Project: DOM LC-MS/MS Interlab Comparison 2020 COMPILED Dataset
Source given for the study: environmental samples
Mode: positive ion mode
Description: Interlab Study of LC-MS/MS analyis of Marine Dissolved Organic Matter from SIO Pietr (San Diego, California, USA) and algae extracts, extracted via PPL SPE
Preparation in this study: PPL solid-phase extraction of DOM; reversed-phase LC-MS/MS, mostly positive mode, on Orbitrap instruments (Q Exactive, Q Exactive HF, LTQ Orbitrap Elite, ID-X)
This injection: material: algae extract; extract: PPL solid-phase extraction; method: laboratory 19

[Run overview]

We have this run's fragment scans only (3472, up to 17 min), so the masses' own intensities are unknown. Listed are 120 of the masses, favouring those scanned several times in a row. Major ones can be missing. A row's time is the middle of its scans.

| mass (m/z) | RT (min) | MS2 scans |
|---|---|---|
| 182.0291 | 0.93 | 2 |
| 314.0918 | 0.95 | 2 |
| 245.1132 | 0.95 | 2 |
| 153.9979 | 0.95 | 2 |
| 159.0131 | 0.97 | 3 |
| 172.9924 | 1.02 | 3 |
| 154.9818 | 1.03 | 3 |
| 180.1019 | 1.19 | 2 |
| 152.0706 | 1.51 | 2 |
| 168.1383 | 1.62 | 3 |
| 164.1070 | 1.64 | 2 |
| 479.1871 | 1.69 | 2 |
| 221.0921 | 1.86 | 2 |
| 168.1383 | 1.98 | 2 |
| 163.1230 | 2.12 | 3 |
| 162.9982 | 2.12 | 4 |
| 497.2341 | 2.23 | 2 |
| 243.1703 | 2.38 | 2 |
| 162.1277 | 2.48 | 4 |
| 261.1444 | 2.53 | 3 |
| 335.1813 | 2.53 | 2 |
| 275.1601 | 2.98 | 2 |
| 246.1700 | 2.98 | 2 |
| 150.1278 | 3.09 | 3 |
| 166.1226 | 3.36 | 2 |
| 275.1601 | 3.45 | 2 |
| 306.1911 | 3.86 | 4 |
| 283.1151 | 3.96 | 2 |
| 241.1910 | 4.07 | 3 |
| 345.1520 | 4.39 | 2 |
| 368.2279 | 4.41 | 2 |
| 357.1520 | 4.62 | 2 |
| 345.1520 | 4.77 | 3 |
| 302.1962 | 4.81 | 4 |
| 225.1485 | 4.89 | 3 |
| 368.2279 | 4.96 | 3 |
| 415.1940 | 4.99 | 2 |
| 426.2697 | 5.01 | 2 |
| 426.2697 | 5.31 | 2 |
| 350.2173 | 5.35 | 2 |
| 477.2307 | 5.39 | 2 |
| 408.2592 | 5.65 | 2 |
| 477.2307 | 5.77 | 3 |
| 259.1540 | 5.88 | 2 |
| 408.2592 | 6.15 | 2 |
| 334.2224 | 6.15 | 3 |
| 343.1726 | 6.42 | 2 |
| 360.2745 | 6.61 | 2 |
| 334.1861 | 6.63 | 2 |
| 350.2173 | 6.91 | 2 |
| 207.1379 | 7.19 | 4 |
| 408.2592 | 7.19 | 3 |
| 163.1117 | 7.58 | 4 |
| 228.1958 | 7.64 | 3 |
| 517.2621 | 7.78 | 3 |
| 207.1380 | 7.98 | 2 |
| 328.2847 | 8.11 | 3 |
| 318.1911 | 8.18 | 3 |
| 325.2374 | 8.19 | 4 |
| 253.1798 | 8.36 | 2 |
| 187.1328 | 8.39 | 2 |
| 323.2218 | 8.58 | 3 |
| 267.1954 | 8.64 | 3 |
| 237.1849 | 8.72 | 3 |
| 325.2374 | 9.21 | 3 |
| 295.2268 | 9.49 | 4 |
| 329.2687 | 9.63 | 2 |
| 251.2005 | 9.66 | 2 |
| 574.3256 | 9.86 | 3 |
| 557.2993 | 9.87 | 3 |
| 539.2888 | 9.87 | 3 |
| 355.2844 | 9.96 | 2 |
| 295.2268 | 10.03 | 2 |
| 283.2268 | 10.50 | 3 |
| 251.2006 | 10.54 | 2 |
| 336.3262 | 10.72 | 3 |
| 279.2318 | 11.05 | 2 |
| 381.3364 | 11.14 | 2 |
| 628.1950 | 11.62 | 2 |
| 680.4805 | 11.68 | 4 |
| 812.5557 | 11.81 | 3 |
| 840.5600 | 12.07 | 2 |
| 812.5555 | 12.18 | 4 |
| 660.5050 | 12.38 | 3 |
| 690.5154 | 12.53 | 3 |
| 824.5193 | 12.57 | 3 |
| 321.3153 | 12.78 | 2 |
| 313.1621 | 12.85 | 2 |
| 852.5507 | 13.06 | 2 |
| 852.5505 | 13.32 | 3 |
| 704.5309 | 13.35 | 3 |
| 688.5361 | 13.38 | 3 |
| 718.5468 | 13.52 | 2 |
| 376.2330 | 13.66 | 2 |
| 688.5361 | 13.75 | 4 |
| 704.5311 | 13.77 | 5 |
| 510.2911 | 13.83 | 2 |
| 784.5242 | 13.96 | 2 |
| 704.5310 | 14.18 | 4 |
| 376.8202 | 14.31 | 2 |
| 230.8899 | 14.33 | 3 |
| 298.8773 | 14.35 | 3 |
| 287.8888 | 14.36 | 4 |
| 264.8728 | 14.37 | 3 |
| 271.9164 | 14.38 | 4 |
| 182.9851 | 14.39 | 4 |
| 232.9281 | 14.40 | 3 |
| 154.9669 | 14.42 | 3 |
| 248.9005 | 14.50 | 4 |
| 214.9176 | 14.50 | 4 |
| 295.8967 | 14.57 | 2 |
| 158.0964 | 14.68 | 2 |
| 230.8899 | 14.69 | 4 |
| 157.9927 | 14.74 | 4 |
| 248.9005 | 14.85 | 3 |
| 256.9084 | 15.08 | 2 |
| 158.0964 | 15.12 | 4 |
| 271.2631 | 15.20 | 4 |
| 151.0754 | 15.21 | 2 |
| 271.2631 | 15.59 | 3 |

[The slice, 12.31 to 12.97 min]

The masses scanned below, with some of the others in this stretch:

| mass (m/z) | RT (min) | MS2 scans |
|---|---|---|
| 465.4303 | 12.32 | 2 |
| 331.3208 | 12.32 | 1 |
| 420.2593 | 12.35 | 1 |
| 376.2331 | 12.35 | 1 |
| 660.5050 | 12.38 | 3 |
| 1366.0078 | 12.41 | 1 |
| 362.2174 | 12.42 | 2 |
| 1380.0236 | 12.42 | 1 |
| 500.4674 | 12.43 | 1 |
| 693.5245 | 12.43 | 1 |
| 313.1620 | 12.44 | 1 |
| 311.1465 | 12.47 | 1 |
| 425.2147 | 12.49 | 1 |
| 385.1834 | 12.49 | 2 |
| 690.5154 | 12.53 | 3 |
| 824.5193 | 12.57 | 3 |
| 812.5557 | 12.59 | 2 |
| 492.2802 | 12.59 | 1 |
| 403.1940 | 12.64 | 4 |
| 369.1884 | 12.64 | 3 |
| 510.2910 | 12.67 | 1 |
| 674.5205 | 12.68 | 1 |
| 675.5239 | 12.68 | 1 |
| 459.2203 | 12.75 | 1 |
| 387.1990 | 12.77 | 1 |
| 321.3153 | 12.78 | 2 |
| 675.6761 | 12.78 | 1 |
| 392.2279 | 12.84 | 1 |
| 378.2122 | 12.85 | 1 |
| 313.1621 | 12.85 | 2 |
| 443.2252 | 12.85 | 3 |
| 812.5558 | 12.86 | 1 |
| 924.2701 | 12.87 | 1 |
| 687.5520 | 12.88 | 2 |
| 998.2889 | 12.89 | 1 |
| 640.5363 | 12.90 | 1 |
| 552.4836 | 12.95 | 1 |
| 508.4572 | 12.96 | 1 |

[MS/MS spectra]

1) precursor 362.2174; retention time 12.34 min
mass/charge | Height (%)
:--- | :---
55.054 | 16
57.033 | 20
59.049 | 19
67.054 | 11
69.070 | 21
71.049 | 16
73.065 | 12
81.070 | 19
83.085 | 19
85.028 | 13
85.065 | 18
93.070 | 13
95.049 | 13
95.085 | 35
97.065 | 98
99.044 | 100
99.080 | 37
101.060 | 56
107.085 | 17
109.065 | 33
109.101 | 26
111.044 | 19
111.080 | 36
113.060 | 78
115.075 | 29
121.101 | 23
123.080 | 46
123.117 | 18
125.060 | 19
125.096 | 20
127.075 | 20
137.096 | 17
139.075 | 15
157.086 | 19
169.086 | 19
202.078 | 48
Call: C17H32NO7+; most likely C17H28O7 as [M+NH4]+. No structure assigned.
Peaks:
  169.086 C9H13O3+ loss of C8H19NO4
  157.086 C8H13O3+
  139.075 C8H11O2+
  127.075 C7H11O2+
  125.060 C7H9O2+
  115.075 C6H11O2+
  113.060 C6H9O2+
  111.080 C7H11O+
  111.044 C6H7O2+
  109.101 C8H13+
  109.065 C7H9O+
  107.085 C8H11+
  101.060 C5H9O2+
  99.080 C6H11O+
  99.044 C5H7O2+
  97.065 C6H9O+
  95.085 C7H11+
  95.049 C6H7O+
  93.070 C7H9+
  85.065 C5H9O+
  85.028 C4H5O2+
  83.085 C6H11+
  81.070 C6H9+
  73.065 C4H9O+
  71.049 C4H7O+
  69.070 C5H9+
  67.054 C5H7+
  59.049 C3H7O+
  57.033 C3H5O+
  55.054 C4H7+

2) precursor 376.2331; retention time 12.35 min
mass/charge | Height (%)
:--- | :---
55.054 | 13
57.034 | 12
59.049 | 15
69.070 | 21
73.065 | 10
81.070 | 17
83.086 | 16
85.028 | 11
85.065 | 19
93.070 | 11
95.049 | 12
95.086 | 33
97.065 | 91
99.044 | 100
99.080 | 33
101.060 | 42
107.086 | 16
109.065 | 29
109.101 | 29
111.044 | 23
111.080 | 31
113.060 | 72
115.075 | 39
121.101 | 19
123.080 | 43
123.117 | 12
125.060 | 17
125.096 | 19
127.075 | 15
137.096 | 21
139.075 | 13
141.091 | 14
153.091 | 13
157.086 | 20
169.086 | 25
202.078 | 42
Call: Tentative composition C18H34NO7+.
Peaks:
  169.086 C9H13O3+
  157.086 C8H13O3+
  153.091 C9H13O2+
  141.091 C8H13O2+
  139.075 C8H11O2+
  127.075 C7H11O2+
  125.060 C7H9O2+
  115.075 C6H11O2+
  113.060 C6H9O2+
  111.080 C7H11O+
  111.044 C6H7O2+
  109.101 C8H13+
  109.065 C7H9O+
  107.086 C8H11+
  101.060 C5H9O2+
  99.080 C6H11O+
  99.044 C5H7O2+
  97.065 C6H9O+
  95.086 C7H11+
  95.049 C6H7O+
  93.070 C7H9+
  85.065 C5H9O+
  85.028 C4H5O2+
  83.086 C6H11+
  81.070 C6H9+
  73.065 C4H9O+
  69.070 C5H9+
  59.049 C3H7O+
  57.034 C3H5O+
  55.054 C4H7+
Chance of each structure for C18H30O7 [M+NH4]+:
  COC(=O)C=C(C)C(O)C1OCC(CC=CC(C)C(C)O)C(O)C1O: 0.14
  COC(=O)C=C(C)CC1OCC(O)(CC=CC(C)C(C)O)C(O)C1O: 0.03
  other: 0.83

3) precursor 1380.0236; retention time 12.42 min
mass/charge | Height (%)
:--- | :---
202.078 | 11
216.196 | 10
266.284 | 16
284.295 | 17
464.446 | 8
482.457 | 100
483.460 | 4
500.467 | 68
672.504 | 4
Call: A weak lead: HexCer 31:1;O4, C37H71NO10, [2M+H]+. Another ion of the same compound would help confirm this.
Peaks:
  500.467 C30H62NO4+
  482.457 C30H60NO3+
  464.446 C30H58NO2+
  284.295 C18H38NO+
  266.284 C18H36N+
  216.196 C12H26NO2+

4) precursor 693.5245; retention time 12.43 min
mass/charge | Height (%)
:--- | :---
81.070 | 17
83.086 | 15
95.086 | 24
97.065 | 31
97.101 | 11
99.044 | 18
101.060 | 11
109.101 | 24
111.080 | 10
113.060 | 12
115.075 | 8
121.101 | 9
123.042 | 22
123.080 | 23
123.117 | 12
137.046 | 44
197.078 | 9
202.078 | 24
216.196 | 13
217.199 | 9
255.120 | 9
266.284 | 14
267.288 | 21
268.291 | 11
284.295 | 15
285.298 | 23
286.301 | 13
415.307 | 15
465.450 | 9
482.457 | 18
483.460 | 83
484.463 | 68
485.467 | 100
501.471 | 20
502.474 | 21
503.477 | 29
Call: Low-mass fragments fit 137.046 C5H5N4O+, 115.075 C6H11O2+, 113.060 C6H9O2+, 111.080 C7H11O+, 109.101 C8H13+, 101.060 C5H9O2+, 99.044 C5H7O2+, 97.101 C7H13+, 97.065 C6H9O+, 95.086 C7H11+, 83.086 C6H11+, 81.070 C6H9+. No formula scored well. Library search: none.

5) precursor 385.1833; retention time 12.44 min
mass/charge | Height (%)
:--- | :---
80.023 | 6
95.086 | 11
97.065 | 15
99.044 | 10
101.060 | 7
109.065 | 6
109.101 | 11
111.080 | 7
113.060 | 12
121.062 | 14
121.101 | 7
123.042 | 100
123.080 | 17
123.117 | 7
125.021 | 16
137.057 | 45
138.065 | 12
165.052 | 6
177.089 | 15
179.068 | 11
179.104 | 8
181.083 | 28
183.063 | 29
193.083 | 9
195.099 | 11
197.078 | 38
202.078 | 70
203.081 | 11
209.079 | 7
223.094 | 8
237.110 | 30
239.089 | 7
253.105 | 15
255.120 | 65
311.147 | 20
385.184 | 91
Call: Tentative composition C17H30NaO8+.
Peaks:
  385.184 C17H30NaO8+ (precursor)
  311.147 C14H24NaO6+ loss of C3H6O2
  255.120 C11H20NaO5+ loss of C6H10O3
  253.105 C11H18NaO5+ loss of C6H12O3
  239.089 C10H16NaO5+ loss of C7H14O3
  237.110 C11H18NaO4+ loss of C6H12O4
  223.094 C10H16NaO4+ loss of C7H14O4
  209.079 C9H14NaO4+ loss of C8H16O4
  197.078 C8H14NaO4+ loss of C9H16O4
  195.099 C9H16NaO3+ loss of C8H14O5
  193.083 C9H14NaO3+ loss of C8H16O5
  183.063 C7H12NaO4+
  181.083 C8H14NaO3+
  179.104 C9H16NaO2+
  179.068 C8H12NaO3+
  177.089 C9H14NaO2+
  165.052 C7H10NaO3+
  137.057 C6H10NaO2+
  125.021 C4H6NaO3+
  123.042 C5H8NaO2+
  121.062 C6H10NaO+
  113.060 C6H9O2+
  111.080 C7H11O+
  109.101 C8H13+
  109.065 C7H9O+
  101.060 C5H9O2+
  99.044 C5H7O2+
  97.065 C6H9O+
  95.086 C7H11+

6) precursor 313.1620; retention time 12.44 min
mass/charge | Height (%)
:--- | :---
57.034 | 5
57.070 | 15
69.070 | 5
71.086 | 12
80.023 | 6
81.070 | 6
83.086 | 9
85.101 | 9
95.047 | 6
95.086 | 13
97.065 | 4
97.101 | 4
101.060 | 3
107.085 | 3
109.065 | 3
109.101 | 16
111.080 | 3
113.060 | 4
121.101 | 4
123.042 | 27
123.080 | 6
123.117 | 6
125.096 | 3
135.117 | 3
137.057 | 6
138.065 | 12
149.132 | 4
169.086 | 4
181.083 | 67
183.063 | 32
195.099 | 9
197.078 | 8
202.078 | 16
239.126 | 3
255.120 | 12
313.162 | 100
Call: C14H26NaO6+; most likely C14H26O6 as [M+Na]+. No structure assigned.
Peaks:
  313.162 C14H26NaO6+ (precursor)
  255.120 C11H20NaO5+ loss of C3H6O
  197.078 C8H14NaO4+ loss of C6H12O2
  195.099 C9H16NaO3+ loss of C5H10O3
  183.063 C7H12NaO4+ loss of C7H14O2
  181.083 C8H14NaO3+ loss of C6H12O3
  169.086 C9H13O3+
  149.132 C11H17+
  137.057 C6H10NaO2+ loss of C8H16O4
  123.042 C5H8NaO2+ loss of C9H18O4
  113.060 C6H9O2+
  111.080 C7H11O+
  109.101 C8H13+
  109.065 C7H9O+
  107.085 C8H11+
  101.060 C5H9O2+
  97.101 C7H13+
  97.065 C6H9O+
  95.086 C7H11+
  95.047 C4H8NaO+
  85.101 C6H13+
  83.086 C6H11+
  81.070 C6H9+
  71.086 C5H11+
  69.070 C5H9+
  57.070 C4H9+
  57.034 C3H5O+

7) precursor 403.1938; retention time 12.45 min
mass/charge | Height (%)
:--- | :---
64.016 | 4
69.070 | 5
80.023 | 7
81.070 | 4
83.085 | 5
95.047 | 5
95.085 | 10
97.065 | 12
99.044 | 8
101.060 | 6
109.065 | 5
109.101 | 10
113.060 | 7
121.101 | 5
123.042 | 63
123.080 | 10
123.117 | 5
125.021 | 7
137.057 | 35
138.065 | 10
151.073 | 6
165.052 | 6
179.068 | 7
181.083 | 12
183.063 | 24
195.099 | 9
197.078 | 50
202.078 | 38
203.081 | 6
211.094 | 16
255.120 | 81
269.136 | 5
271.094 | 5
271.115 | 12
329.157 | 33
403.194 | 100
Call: Tentative composition C17H32NaO9+.
Peaks:
  403.194 C17H32NaO9+ (precursor)
  329.157 C14H26NaO7+ loss of C3H6O2
  271.115 C11H20NaO6+ loss of C6H12O3
  269.136 C12H22NaO5+ loss of C5H10O4
  255.120 C11H20NaO5+ loss of C6H12O4
  211.094 C9H16NaO4+ loss of C8H16O5
  197.078 C8H14NaO4+
  195.099 C9H16NaO3+
  183.063 C7H12NaO4+
  181.083 C8H14NaO3+
  179.068 C8H12NaO3+
  165.052 C7H10NaO3+
  151.073 C7H12NaO2+
  137.057 C6H10NaO2+
  125.021 C4H6NaO3+
  123.042 C5H8NaO2+
  113.060 C6H9O2+
  109.101 C8H13+
  109.065 C7H9O+
  101.060 C5H9O2+
  99.044 C5H7O2+
  97.065 C6H9O+
  95.085 C7H11+
  95.047 C4H8NaO+
  83.085 C6H11+
  81.070 C6H9+
  69.070 C5H9+

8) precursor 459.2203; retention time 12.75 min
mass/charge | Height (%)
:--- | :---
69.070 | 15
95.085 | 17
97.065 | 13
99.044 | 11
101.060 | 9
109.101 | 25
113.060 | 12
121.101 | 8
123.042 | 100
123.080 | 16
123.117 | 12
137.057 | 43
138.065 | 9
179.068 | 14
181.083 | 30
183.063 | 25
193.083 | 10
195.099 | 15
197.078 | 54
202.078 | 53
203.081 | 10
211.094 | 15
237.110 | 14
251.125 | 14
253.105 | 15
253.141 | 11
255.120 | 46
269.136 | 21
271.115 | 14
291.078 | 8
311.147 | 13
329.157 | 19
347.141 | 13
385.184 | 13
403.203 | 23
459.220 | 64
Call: C20H36NaO10+; most likely C20H36O10 as [M+Na]+. No structure assigned.
Peaks:
  459.220 C20H36NaO10+ (precursor)
  385.184 C17H30NaO8+ loss of C3H6O2
  329.157 C14H26NaO7+ loss of C6H10O3
  311.147 C14H24NaO6+ loss of C6H12O4
  271.115 C11H20NaO6+ loss of C9H16O4
  269.136 C12H22NaO5+ loss of C8H14O5
  255.120 C11H20NaO5+
  253.141 C12H22NaO4+
  253.105 C11H18NaO5+
  251.125 C12H20NaO4+
  237.110 C11H18NaO4+
  211.094 C9H16NaO4+
  197.078 C8H14NaO4+
  195.099 C9H16NaO3+
  193.083 C9H14NaO3+
  183.063 C7H12NaO4+
  181.083 C8H14NaO3+
  179.068 C8H12NaO3+
  137.057 C6H10NaO2+
  123.042 C5H8NaO2+
  113.060 C6H9O2+
  109.101 C8H13+
  101.060 C5H9O2+
  99.044 C5H7O2+
  97.065 C6H9O+
  95.085 C7H11+
  69.070 C5H9+

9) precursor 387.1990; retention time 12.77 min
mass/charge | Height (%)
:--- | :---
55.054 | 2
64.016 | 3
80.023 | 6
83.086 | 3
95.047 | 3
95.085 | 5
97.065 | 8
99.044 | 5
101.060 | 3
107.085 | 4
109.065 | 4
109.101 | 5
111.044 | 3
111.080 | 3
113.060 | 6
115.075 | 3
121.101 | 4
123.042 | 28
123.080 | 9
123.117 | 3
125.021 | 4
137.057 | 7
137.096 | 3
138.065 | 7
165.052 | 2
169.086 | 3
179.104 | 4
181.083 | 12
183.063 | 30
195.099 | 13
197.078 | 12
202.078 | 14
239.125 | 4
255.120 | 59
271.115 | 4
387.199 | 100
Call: C17H32NaO8+; most likely C17H32O8 as [M+Na]+. No structure assigned.
Peaks:
  387.199 C17H32NaO8+ (precursor)
  271.115 C11H20NaO6+ loss of C6H12O2
  255.120 C11H20NaO5+ loss of C6H12O3
  239.125 C11H20NaO4+ loss of C6H12O4
  197.078 C8H14NaO4+ loss of C9H18O4
  195.099 C9H16NaO3+ loss of C8H16O5
  183.063 C7H12NaO4+
  181.083 C8H14NaO3+
  179.104 C9H16NaO2+
  169.086 C9H13O3+
  165.052 C7H10NaO3+
  137.057 C6H10NaO2+
  125.021 C4H6NaO3+
  123.042 C5H8NaO2+
  115.075 C6H11O2+
  113.060 C6H9O2+
  111.080 C7H11O+
  111.044 C6H7O2+
  109.101 C8H13+
  109.065 C7H9O+
  107.085 C8H11+
  101.060 C5H9O2+
  99.044 C5H7O2+
  97.065 C6H9O+
  95.085 C7H11+
  95.047 C4H8NaO+
  83.086 C6H11+
  55.054 C4H7+

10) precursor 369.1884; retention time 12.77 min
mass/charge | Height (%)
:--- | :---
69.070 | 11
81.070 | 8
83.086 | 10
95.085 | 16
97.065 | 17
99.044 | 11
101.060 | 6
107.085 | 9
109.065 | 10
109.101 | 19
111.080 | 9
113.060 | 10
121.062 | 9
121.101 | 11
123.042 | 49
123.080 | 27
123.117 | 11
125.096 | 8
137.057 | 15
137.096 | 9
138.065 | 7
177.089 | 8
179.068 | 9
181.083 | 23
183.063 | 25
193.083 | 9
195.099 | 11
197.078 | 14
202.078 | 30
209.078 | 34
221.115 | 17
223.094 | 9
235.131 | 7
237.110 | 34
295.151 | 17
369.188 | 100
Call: C17H30NaO7+; most likely C17H30O7 as [M+Na]+. No structure assigned.
Peaks:
  369.188 C17H30NaO7+ (precursor)
  295.151 C14H24NaO5+ loss of C3H6O2
  237.110 C11H18NaO4+ loss of C6H12O3
  235.131 C12H20NaO3+ loss of C5H10O4
  223.094 C10H16NaO4+ loss of C7H14O3
  221.115 C11H18NaO3+ loss of C6H12O4
  209.078 C9H14NaO4+ loss of C8H16O3
  197.078 C8H14NaO4+ loss of C9H16O3
  195.099 C9H16NaO3+ loss of C8H14O4
  193.083 C9H14NaO3+ loss of C8H16O4
  183.063 C7H12NaO4+ loss of C10H18O3
  181.083 C8H14NaO3+ loss of C9H16O4
  179.068 C8H12NaO3+ loss of C9H18O4
  177.089 C9H14NaO2+ loss of C8H16O5
  137.057 C6H10NaO2+
  123.042 C5H8NaO2+
  121.062 C6H10NaO+
  113.060 C6H9O2+
  111.080 C7H11O+
  109.101 C8H13+
  109.065 C7H9O+
  107.085 C8H11+
  101.060 C5H9O2+
  99.044 C5H7O2+
  97.065 C6H9O+
  95.085 C7H11+
  83.086 C6H11+
  81.070 C6H9+
  69.070 C5H9+

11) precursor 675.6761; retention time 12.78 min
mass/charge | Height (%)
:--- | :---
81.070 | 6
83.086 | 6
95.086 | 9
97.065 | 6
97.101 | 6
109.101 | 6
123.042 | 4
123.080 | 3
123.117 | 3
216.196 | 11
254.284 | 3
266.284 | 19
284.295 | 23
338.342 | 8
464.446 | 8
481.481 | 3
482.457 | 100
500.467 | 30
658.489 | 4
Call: Composition C44H87N2O2+; not identified further. A better scan would help confirm this. Some main peaks are unassigned, so the spectrum may be mixed.

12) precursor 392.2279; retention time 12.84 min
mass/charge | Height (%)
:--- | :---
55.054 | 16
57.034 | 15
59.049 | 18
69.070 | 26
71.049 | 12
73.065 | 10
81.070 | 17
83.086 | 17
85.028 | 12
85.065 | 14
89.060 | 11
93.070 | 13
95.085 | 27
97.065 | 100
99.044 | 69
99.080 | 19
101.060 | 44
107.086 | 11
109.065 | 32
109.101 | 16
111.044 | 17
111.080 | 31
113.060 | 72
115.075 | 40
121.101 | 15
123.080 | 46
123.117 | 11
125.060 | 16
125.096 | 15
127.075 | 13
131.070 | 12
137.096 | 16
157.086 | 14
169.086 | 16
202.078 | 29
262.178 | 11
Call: Tentative composition C18H34NO8+.
Peaks:
  169.086 C9H13O3+
  157.086 C8H13O3+
  131.070 C6H11O3+
  127.075 C7H11O2+
  125.060 C7H9O2+
  115.075 C6H11O2+
  113.060 C6H9O2+
  111.080 C7H11O+
  111.044 C6H7O2+
  109.101 C8H13+
  109.065 C7H9O+
  107.086 C8H11+
  101.060 C5H9O2+
  99.080 C6H11O+
  99.044 C5H7O2+
  97.065 C6H9O+
  95.085 C7H11+
  93.070 C7H9+
  89.060 C4H9O2+
  85.065 C5H9O+
  85.028 C4H5O2+
  83.086 C6H11+
  81.070 C6H9+
  73.065 C4H9O+
  71.049 C4H7O+
  69.070 C5H9+
  59.049 C3H7O+
  57.034 C3H5O+
  55.054 C4H7+

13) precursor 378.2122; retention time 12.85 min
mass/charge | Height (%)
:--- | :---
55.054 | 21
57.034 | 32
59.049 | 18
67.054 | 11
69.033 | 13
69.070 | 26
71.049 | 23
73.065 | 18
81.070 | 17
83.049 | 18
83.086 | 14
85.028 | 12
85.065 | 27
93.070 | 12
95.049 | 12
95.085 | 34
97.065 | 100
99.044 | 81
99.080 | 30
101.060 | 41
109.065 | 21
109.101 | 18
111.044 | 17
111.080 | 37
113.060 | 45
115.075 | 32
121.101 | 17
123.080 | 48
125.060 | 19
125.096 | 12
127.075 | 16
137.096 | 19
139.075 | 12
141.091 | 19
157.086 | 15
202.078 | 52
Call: Tentative composition C17H32NO8+.
Peaks:
  157.086 C8H13O3+
  141.091 C8H13O2+
  139.075 C8H11O2+
  127.075 C7H11O2+
  125.060 C7H9O2+
  115.075 C6H11O2+
  113.060 C6H9O2+
  111.080 C7H11O+
  111.044 C6H7O2+
  109.101 C8H13+
  109.065 C7H9O+
  101.060 C5H9O2+
  99.080 C6H11O+
  99.044 C5H7O2+
  97.065 C6H9O+
  95.085 C7H11+
  95.049 C6H7O+
  93.070 C7H9+
  85.065 C5H9O+
  85.028 C4H5O2+
  83.086 C6H11+
  83.049 C5H7O+
  81.070 C6H9+
  73.065 C4H9O+
  71.049 C4H7O+
  69.070 C5H9+
  69.033 C4H5O+
  67.054 C5H7+
  59.049 C3H7O+
  57.034 C3H5O+
  55.054 C4H7+

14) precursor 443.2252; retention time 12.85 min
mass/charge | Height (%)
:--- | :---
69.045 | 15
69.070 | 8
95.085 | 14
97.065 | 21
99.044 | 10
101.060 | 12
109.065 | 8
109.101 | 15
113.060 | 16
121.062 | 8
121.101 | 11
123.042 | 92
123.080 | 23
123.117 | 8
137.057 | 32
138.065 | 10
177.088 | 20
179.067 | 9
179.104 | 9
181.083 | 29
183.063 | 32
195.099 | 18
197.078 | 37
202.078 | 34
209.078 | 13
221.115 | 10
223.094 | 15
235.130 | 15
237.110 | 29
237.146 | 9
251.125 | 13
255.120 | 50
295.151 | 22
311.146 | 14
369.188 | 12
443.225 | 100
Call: C20H36NaO9+; most likely C20H36O9 as [M+Na]+. No structure assigned.
Peaks:
  443.225 C20H36NaO9+ (precursor)
  369.188 C17H30NaO7+ loss of C3H6O2
  311.146 C14H24NaO6+ loss of C6H12O3
  295.151 C14H24NaO5+ loss of C6H12O4
  255.120 C11H20NaO5+ loss of C9H16O4
  251.125 C12H20NaO4+ loss of C8H16O5
  237.146 C12H22NaO3+
  237.110 C11H18NaO4+
  235.130 C12H20NaO3+
  223.094 C10H16NaO4+
  221.115 C11H18NaO3+
  209.078 C9H14NaO4+
  197.078 C8H14NaO4+
  195.099 C9H16NaO3+
  183.063 C7H12NaO4+
  181.083 C8H14NaO3+
  179.104 C9H16NaO2+
  179.067 C8H12NaO3+
  177.088 C9H14NaO2+
  137.057 C6H10NaO2+
  123.042 C5H8NaO2+
  121.062 C6H10NaO+
  113.060 C6H9O2+
  109.101 C8H13+
  109.065 C7H9O+
  101.060 C5H9O2+
  99.044 C5H7O2+
  97.065 C6H9O+
  95.085 C7H11+
  69.070 C5H9+

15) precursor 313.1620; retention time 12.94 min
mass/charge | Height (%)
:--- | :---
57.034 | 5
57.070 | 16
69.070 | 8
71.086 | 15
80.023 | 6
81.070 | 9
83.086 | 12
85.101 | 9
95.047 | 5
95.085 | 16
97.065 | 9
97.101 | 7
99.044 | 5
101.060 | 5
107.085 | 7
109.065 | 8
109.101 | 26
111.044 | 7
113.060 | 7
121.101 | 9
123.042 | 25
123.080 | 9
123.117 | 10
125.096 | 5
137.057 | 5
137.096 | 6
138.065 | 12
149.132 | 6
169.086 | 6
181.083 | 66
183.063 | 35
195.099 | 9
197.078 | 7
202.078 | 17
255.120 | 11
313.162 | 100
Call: C14H26NaO6+; most likely C14H26O6 as [M+Na]+. No structure assigned.
Peaks:
  313.162 C14H26NaO6+ (precursor)
  255.120 C11H20NaO5+ loss of C3H6O
  197.078 C8H14NaO4+ loss of C6H12O2
  195.099 C9H16NaO3+ loss of C5H10O3
  183.063 C7H12NaO4+ loss of C7H14O2
  181.083 C8H14NaO3+ loss of C6H12O3
  169.086 C9H13O3+
  149.132 C11H17+
  137.057 C6H10NaO2+ loss of C8H16O4
  123.042 C5H8NaO2+ loss of C9H18O4
  113.060 C6H9O2+
  111.044 C6H7O2+
  109.101 C8H13+
  109.065 C7H9O+
  107.085 C8H11+
  101.060 C5H9O2+
  99.044 C5H7O2+
  97.101 C7H13+
  97.065 C6H9O+
  95.085 C7H11+
  95.047 C4H8NaO+
  85.101 C6H13+
  83.086 C6H11+
  81.070 C6H9+
  71.086 C5H11+
  69.070 C5H9+
  57.070 C4H9+
  57.034 C3H5O+

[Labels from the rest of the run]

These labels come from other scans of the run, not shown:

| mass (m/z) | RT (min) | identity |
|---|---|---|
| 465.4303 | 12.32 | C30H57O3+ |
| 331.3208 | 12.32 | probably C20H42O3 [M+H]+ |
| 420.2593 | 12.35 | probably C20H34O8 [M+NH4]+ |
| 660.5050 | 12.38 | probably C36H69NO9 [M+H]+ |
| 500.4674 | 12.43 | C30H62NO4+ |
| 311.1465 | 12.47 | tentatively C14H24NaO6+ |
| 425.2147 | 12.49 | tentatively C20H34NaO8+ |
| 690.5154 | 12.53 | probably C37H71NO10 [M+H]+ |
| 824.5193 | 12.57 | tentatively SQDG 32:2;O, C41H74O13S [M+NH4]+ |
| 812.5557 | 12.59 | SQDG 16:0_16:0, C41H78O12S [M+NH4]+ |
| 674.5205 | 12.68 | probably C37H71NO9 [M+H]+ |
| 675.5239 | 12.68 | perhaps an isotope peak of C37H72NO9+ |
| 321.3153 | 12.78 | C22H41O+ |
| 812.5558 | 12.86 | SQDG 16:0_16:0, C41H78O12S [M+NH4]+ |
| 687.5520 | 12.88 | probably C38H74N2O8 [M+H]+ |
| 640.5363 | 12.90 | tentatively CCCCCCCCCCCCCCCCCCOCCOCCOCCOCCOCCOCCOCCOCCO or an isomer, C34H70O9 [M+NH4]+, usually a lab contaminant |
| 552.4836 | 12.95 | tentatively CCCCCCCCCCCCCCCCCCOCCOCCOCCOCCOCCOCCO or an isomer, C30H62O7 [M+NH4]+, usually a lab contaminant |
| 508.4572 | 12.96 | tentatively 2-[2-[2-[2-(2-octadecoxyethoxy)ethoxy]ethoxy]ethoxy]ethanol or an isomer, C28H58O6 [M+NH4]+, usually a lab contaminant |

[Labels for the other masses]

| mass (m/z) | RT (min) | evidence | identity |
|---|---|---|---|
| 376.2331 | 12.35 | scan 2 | tentatively C18H34NO7+ |
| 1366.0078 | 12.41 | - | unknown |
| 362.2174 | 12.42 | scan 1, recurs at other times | probably C17H28O7 [M+NH4]+ (perhaps background, or a peak's tail) |
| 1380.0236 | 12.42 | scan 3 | tentatively HexCer 31:1;O4, C37H71NO10 [2M+H]+ |
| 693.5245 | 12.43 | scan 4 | unknown |
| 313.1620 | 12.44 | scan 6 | probably C14H26O6 [M+Na]+ |
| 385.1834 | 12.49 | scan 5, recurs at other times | tentatively C17H30NaO8+ (perhaps background, or a peak's tail) |
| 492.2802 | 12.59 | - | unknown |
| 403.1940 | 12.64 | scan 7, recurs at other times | tentatively C17H32NaO9+ (perhaps background, or a peak's tail) |
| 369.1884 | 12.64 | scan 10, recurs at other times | probably C17H30O7 [M+Na]+ (perhaps background, or a peak's tail) |
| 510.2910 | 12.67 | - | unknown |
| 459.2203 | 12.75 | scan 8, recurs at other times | probably C20H36O10 [M+Na]+ (perhaps background, or a peak's tail) |
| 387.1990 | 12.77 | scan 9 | probably C17H32O8 [M+Na]+ |
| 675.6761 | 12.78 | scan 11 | probably C44H87N2O2+ (the spectrum may be mixed) |
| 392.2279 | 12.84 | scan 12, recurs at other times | tentatively C18H34NO8+ (perhaps background, or a peak's tail) |
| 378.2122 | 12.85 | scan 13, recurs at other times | tentatively C17H32NO8+ (perhaps background, or a peak's tail) |
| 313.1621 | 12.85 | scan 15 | probably C14H26O6 [M+Na]+ |
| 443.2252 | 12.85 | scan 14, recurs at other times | probably C20H36O9 [M+Na]+ (perhaps background, or a peak's tail) |
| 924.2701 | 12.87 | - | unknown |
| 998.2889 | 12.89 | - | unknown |